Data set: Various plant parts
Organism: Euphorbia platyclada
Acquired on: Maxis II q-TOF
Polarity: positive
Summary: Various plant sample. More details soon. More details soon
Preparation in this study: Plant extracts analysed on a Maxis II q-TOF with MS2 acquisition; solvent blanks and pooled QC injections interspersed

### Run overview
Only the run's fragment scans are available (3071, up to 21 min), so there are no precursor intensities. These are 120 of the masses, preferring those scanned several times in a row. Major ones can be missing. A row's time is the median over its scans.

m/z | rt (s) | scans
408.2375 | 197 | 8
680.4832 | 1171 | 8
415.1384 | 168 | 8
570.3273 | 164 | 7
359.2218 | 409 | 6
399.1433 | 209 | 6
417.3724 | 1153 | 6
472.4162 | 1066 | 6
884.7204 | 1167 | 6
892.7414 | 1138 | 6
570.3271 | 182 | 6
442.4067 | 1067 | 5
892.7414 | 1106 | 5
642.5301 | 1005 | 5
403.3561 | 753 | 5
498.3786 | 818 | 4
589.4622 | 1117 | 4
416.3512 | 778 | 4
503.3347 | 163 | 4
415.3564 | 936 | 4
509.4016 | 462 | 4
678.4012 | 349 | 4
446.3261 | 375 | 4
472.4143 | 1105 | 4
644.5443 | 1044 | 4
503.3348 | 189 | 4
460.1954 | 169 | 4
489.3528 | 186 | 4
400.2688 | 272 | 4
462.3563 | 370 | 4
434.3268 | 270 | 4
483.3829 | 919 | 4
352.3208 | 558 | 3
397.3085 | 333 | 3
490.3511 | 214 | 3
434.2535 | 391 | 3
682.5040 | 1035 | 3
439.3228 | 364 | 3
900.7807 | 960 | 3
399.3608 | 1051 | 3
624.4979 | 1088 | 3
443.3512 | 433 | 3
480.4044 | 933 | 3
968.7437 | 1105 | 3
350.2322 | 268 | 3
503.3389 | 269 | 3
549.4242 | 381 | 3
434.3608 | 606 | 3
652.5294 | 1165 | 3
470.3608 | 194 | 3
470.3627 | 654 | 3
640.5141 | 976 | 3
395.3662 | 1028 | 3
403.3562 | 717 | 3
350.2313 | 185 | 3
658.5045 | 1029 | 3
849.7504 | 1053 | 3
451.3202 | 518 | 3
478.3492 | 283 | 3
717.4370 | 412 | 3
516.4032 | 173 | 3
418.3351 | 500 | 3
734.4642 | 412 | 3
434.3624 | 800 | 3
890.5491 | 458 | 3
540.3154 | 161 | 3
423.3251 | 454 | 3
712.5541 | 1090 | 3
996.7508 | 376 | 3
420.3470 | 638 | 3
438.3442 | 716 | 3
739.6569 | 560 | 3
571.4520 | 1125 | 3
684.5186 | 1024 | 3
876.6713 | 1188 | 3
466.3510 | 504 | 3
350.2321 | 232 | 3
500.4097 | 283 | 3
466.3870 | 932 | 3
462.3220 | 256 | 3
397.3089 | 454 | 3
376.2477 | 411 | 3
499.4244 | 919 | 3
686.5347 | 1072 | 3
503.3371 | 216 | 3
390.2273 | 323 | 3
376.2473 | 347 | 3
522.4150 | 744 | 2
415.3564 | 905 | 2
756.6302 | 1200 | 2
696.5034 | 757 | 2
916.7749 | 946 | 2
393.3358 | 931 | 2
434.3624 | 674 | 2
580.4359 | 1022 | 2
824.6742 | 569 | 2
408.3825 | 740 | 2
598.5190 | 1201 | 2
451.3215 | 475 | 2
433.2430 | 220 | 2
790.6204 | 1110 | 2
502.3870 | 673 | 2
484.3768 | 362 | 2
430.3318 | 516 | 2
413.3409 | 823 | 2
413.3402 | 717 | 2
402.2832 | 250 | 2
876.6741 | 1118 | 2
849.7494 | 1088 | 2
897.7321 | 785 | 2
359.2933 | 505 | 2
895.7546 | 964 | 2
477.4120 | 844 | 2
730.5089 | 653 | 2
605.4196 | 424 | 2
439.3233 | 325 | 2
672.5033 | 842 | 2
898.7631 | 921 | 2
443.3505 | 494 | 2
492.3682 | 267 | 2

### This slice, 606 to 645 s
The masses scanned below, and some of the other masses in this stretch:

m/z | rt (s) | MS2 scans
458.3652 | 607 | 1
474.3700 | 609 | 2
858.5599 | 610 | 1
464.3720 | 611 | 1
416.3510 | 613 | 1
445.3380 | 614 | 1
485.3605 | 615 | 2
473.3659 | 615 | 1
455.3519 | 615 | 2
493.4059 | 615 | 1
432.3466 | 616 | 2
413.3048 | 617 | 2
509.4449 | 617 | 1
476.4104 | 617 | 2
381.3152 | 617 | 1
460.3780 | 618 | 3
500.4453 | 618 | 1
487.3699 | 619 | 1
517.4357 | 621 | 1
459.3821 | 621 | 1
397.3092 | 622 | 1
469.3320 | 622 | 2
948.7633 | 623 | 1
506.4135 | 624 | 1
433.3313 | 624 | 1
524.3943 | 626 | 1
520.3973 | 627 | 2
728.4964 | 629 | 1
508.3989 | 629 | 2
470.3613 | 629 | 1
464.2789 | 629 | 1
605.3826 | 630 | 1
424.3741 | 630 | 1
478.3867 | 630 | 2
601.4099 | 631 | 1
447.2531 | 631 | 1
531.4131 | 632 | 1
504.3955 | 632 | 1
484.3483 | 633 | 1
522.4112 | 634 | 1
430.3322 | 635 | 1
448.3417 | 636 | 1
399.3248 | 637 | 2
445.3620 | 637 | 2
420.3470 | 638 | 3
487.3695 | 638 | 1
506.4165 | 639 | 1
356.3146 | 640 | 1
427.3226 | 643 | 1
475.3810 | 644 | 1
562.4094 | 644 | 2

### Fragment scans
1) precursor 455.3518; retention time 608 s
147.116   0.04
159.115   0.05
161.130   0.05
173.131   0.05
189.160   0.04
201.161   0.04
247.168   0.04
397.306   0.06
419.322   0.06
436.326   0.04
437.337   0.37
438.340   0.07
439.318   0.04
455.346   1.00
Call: Likely formula C30H46O3 ([M+H]+, ion C30H47O3+). Confidence 0.79.
Annotated peaks: 147.116 C11H15+; 159.115 C12H15+; 173.131 C13H17+; 201.161 C15H21+; 247.168 C16H23O2+; 397.306 C27H41O2+ loss of C3H6O; 437.337 C30H45O2+ loss of H2O; 439.318 C29H43O3+ loss of CH4; 455.346 precursor

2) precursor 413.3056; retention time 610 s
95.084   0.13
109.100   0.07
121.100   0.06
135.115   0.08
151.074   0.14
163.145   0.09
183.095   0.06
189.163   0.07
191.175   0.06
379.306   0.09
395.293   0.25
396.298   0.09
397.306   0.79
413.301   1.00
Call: Tentative composition C27H41O3+. Possibly formed in the source.

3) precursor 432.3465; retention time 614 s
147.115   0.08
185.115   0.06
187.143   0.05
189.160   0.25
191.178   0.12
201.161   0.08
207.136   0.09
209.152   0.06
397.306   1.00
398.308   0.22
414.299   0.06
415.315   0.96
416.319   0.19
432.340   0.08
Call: Likely formula C27H42O3 ([M+NH4]+, ion C27H46NO3+). Confidence 0.98. Class: Steroids and steroid derivatives.
Annotated peaks: 147.115 C11H15+; 201.161 C15H21+; 207.136 C13H19O2+; 209.152 C13H21O2+; 397.306 C27H41O2+ loss of H2O + NH3; 415.315 C27H43O3+ loss of NH3

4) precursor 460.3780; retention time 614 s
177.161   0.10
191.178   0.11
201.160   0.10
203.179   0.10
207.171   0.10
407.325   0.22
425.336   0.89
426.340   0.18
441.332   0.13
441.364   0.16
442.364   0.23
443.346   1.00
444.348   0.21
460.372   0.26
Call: The ion is C29H50NO3+. Confidence 1.00.
Annotated peaks: 407.325 C29H43O+ loss of 2 H2O + NH3; 425.336 C29H45O2+ loss of H2O + NH3; 442.364 C29H48NO2+ loss of H2O; 443.346 C29H47O3+ loss of NH3; 460.372 precursor

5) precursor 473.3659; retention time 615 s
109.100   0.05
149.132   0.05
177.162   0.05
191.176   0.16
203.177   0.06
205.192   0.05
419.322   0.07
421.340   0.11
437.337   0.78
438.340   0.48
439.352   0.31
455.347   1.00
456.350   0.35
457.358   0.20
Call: The ion is C30H49O4+. A better scan would help confirm this. Confidence 0.96.
Annotated peaks: 109.100 C8H13+; 437.337 C30H45O2+ loss of 2 H2O; 455.347 C30H47O3+ loss of H2O

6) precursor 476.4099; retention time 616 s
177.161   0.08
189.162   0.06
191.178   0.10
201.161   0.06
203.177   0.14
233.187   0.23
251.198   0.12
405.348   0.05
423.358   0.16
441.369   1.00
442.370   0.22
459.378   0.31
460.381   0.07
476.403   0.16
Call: Likely formula C30H50O3 ([M+NH4]+, ion C30H54NO3+). Confidence 0.99.
Annotated peaks: 201.161 C15H21+; 233.187 C16H25O+; 251.198 C16H27O2+; 405.348 C30H45+; 423.358 C30H47O+ loss of 2 H2O + NH3; 441.369 C30H49O2+ loss of H2O + NH3; 459.378 C30H51O3+ loss of NH3

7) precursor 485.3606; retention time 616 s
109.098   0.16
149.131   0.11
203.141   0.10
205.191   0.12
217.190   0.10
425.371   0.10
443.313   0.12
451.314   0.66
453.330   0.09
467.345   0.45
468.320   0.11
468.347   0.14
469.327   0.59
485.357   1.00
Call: Tentative composition C31H49O4+. A better scan would help confirm this.

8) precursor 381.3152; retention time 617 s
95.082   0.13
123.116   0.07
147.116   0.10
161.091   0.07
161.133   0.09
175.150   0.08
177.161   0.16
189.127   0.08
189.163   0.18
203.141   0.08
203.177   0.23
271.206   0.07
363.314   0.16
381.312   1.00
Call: Tentative composition C27H41O+. Confidence 0.81.
Annotated peaks: 123.116 C9H15+; 147.116 C11H15+; 175.150 C13H19+; 189.127 C13H17O+; 203.141 C14H19O+; 271.206 C19H27O+; 381.312 precursor

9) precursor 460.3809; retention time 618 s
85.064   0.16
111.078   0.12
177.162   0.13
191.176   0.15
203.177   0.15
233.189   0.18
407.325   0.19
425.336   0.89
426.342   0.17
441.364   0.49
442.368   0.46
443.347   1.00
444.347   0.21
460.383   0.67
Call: The ion is C29H50NO3+. A better scan would help confirm this. Confidence 0.97.
Annotated peaks: 85.064 C5H9O+; 233.189 C16H25O+; 425.336 C29H45O2+ loss of H2O + NH3; 442.368 C29H48NO2+ loss of H2O; 443.347 C29H47O3+ loss of NH3; 444.347 C28H46NO3+ loss of CH4; 460.383 precursor

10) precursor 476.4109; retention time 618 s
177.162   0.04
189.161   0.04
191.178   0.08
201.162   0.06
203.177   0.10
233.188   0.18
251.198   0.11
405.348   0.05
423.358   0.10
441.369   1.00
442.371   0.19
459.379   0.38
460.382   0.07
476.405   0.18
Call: Likely formula C30H50O3 ([M+NH4]+, ion C30H54NO3+). Confidence 0.98.
Annotated peaks: 201.162 C15H21+; 233.188 C16H25O+; 251.198 C16H27O2+; 405.348 C30H45+; 423.358 C30H47O+ loss of 2 H2O + NH3; 441.369 C30H49O2+ loss of H2O + NH3; 459.379 C30H51O3+ loss of NH3; 476.405 precursor

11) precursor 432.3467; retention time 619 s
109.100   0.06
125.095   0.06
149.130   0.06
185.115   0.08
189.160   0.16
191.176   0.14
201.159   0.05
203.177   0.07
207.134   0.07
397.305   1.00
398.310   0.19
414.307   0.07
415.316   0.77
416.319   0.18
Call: Likely formula C27H42O3 ([M+NH4]+, ion C27H46NO3+). Confidence 0.97. Class: Steroids and steroid derivatives.
Annotated peaks: 109.100 C8H13+; 125.095 C8H13O+; 185.115 C10H17O3+; 397.305 C27H41O2+ loss of H2O + NH3; 415.316 C27H43O3+ loss of NH3

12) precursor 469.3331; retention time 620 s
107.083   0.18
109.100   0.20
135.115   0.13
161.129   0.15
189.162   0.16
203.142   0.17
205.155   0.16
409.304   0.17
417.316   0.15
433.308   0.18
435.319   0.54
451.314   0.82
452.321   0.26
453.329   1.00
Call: The ion is C30H45O4+. A better scan would help confirm this.

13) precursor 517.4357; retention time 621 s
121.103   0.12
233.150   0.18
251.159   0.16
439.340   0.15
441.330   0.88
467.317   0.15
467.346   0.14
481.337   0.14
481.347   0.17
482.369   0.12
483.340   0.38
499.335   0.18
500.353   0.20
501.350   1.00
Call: Not annotated.

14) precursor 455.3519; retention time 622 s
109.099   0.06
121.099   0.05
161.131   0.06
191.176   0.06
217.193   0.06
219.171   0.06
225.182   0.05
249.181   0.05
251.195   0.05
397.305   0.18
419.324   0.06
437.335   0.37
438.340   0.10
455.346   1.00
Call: Likely formula C30H46O3 ([M+H]+, ion C30H47O3+). Confidence 0.77.
Annotated peaks: 225.182 C14H25O2+; 397.305 C27H41O2+ loss of C3H6O; 437.335 C30H45O2+ loss of H2O; 455.346 precursor

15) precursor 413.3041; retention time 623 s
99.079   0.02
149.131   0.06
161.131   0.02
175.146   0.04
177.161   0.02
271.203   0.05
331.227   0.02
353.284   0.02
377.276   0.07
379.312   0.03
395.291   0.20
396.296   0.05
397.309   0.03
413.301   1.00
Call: Tentative composition C27H41O3+. Possibly formed in the source. Confidence 0.61.
Annotated peaks: 99.079 C6H11O+; 175.146 C13H19+; 271.203 C19H27O+; 331.227 C21H31O3+ loss of C6H10; 353.284 C25H37O+ loss of C2H4O2; 395.291 C27H39O2+ loss of H2O; 413.301 precursor

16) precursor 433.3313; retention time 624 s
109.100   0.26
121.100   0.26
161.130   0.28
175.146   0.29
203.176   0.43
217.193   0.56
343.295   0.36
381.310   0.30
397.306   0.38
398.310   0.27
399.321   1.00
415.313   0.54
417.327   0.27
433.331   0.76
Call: The ion is C27H45O4+. Some main peaks are unassigned, so the spectrum may be mixed.

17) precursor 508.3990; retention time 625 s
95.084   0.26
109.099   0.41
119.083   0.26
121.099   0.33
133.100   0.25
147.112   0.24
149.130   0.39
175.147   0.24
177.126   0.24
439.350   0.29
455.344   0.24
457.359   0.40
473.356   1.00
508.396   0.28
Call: The ion is C30H54NO5+. A better scan would help confirm this.

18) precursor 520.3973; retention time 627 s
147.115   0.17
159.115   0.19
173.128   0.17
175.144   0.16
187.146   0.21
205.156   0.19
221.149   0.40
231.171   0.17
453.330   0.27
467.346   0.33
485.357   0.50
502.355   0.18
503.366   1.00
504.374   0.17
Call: Tentative composition C31H54NO5+. A better scan would help confirm this. Confidence 0.74.
Annotated peaks: 147.115 C11H15+; 159.115 C12H15+; 187.146 C14H19+; 467.346 C31H47O3+ loss of 2 H2O + NH3; 485.357 C31H49O4+ loss of H2O + NH3; 503.366 C31H51O5+ loss of NH3

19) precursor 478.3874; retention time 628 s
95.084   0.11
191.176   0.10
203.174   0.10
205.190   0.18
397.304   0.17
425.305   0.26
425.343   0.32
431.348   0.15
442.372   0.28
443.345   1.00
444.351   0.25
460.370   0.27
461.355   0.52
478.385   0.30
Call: Tentative composition C29H52NO4+.

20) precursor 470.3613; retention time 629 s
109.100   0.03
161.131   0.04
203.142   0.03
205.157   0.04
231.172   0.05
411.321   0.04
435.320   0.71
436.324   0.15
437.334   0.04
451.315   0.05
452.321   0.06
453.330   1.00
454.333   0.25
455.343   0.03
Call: Likely formula C30H44O3 ([M+NH4]+, ion C30H48NO3+).

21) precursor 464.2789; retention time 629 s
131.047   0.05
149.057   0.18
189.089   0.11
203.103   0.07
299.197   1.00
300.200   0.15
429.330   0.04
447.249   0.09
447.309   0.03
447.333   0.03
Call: Tentative composition C29H38NO4+. Confidence 0.57.
Annotated peaks: 131.047 C9H7O+; 189.089 C12H13O2+; 299.197 C20H27O2+; 447.249 C29H35O4+ loss of NH3

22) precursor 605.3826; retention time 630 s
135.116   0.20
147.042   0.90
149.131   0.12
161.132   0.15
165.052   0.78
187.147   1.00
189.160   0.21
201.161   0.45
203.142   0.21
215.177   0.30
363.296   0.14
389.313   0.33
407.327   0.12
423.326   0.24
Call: Tentative composition C38H53O6+. Confidence 0.54.
Annotated peaks: 135.116 C10H15+; 147.042 C9H7O2+; 165.052 C9H9O3+; 187.147 C14H19+; 201.161 C15H21+; 203.142 C14H19O+; 215.177 C16H23+; 407.327 C29H43O+; 423.326 C29H43O2+

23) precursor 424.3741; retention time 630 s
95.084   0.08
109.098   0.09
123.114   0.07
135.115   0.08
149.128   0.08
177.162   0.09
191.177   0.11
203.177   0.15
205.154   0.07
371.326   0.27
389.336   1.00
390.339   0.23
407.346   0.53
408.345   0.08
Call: Precursor loses NH3 to 407.346, H2O + NH3 to 389.336.

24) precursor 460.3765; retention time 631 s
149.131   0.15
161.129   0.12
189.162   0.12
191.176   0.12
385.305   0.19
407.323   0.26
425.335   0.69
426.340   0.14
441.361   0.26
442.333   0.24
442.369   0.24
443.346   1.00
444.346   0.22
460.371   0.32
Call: The ion is C29H50NO3+. Confidence 1.00.
Annotated peaks: 442.369 C29H48NO2+ loss of H2O; 443.346 C29H47O3+ loss of NH3; 444.346 C28H46NO3+ loss of CH4

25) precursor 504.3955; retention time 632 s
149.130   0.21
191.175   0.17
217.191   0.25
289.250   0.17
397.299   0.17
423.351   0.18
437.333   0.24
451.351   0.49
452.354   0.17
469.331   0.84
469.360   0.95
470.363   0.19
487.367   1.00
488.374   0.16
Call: Precursor loses NH3 to 487.367, H2O + NH3 to 469.360.

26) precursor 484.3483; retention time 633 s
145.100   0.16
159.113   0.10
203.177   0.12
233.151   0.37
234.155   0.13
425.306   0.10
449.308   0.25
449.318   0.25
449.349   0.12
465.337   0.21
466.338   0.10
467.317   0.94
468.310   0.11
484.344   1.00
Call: Precursor loses H2O to 466.338, H2O + NH3 to 449.308.

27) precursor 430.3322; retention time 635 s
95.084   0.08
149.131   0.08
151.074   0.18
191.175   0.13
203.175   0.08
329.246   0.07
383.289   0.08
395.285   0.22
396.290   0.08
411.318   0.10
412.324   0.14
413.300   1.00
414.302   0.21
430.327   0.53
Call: Tentative composition C27H44NO3+. Confidence 0.81.
Annotated peaks: 95.084 C7H11+; 151.074 C9H11O2+; 329.246 C22H33O2+; 412.324 C27H42NO2+ loss of H2O; 413.300 C27H41O3+ loss of NH3; 430.327 precursor

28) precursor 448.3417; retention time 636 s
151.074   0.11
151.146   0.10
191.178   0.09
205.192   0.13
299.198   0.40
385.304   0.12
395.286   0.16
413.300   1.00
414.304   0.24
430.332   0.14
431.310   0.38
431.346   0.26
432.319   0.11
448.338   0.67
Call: Tentative composition C27H46NO4+. Confidence 0.81.
Annotated peaks: 151.074 C9H11O2+; 413.300 C27H41O3+ loss of H2O + NH3; 430.332 C27H44NO3+ loss of H2O; 431.310 C27H43O4+ loss of NH3; 448.338 precursor

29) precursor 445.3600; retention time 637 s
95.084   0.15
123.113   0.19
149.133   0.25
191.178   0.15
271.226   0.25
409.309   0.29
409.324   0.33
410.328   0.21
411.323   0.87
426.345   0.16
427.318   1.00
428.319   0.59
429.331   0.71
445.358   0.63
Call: No annotation.

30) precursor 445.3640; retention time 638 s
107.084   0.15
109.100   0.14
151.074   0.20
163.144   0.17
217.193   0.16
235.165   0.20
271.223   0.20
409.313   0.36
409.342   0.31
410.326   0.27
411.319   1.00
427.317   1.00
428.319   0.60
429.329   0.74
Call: Precursor loses H2O + NH3 to 410.326, 2 H2O to 409.342.

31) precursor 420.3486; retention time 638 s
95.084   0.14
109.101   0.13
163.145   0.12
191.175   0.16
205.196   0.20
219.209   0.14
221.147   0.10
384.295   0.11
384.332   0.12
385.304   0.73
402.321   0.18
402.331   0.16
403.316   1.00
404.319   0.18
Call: Likely formula C26H42O3 ([M+NH4]+, ion C26H46NO3+).

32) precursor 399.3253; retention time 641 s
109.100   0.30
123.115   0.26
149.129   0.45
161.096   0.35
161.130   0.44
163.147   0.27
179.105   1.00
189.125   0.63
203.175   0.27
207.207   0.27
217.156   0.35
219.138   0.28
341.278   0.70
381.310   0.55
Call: No confident match or formula.

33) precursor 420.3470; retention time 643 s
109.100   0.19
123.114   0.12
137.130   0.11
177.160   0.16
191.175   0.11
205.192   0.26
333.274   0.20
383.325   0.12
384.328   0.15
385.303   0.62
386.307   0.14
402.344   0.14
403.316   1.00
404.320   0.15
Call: The ion is C26H46NO3+. A better scan would help confirm this. Some main peaks are unassigned, so the spectrum may be mixed.

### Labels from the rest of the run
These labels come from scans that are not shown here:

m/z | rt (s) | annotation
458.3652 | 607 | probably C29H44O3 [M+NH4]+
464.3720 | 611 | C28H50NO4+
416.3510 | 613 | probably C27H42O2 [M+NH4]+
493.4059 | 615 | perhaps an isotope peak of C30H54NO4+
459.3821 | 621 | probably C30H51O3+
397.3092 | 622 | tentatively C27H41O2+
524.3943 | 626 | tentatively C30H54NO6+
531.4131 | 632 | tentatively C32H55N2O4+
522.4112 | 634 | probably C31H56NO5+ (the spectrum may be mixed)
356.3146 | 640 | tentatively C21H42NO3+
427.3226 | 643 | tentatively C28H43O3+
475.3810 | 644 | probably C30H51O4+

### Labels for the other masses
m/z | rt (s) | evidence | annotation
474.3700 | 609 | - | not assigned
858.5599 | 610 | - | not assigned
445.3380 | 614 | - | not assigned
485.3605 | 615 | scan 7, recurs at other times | tentatively C31H49O4+ (perhaps background, or a peak's tail)
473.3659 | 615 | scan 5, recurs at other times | probably C30H49O4+ (perhaps background, or a peak's tail)
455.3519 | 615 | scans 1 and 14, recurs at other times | probably C30H46O3 [M+H]+ (perhaps background, or a peak's tail)
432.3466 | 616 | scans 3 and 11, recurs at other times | probably C27H42O3 [M+NH4]+ (perhaps background, or a peak's tail)
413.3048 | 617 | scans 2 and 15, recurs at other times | tentatively C27H41O3+ (perhaps background, or a peak's tail)
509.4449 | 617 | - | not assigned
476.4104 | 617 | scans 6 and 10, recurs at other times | probably C30H50O3 [M+NH4]+ (perhaps background, or a peak's tail)
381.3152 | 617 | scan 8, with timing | probably [M+H-H2O]+ of the molecule that gives 416.3510 (C27H42O2)
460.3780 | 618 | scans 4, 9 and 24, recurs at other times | C29H50NO3+ (perhaps background, or a peak's tail)
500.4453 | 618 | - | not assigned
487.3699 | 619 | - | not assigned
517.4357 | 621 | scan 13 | not assigned
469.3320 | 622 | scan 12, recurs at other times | probably C30H45O4+ (perhaps background, or a peak's tail)
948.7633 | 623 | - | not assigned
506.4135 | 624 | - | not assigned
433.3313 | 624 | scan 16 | probably C27H45O4+ (the spectrum may be mixed)
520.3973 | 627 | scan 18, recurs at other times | tentatively C31H54NO5+ (perhaps background, or a peak's tail)
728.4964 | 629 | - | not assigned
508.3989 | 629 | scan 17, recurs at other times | probably C30H54NO5+ (perhaps background, or a peak's tail)
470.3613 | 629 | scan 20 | probably C30H44O3 [M+NH4]+
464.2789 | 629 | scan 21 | tentatively C29H38NO4+
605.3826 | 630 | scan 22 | tentatively C38H53O6+
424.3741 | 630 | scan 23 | not assigned
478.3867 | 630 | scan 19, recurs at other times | tentatively C29H52NO4+ (perhaps background, or a peak's tail)
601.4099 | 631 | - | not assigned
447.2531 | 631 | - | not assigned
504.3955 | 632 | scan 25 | not assigned
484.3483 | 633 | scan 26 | not assigned
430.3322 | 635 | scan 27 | tentatively C27H44NO3+
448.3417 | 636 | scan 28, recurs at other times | tentatively C27H46NO4+ (perhaps background, or a peak's tail)
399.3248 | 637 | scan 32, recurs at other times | not assigned (perhaps background, or a peak's tail)
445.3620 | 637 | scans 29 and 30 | not assigned
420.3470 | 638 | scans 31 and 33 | probably C26H42O3 [M+NH4]+
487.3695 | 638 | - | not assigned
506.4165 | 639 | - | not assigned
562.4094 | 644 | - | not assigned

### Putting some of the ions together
- At 613 s, 2 masses probably come from one molecule, C27H42O2: 416.3510 [M+NH4]+ and 381.3152 [M+H-H2O]+.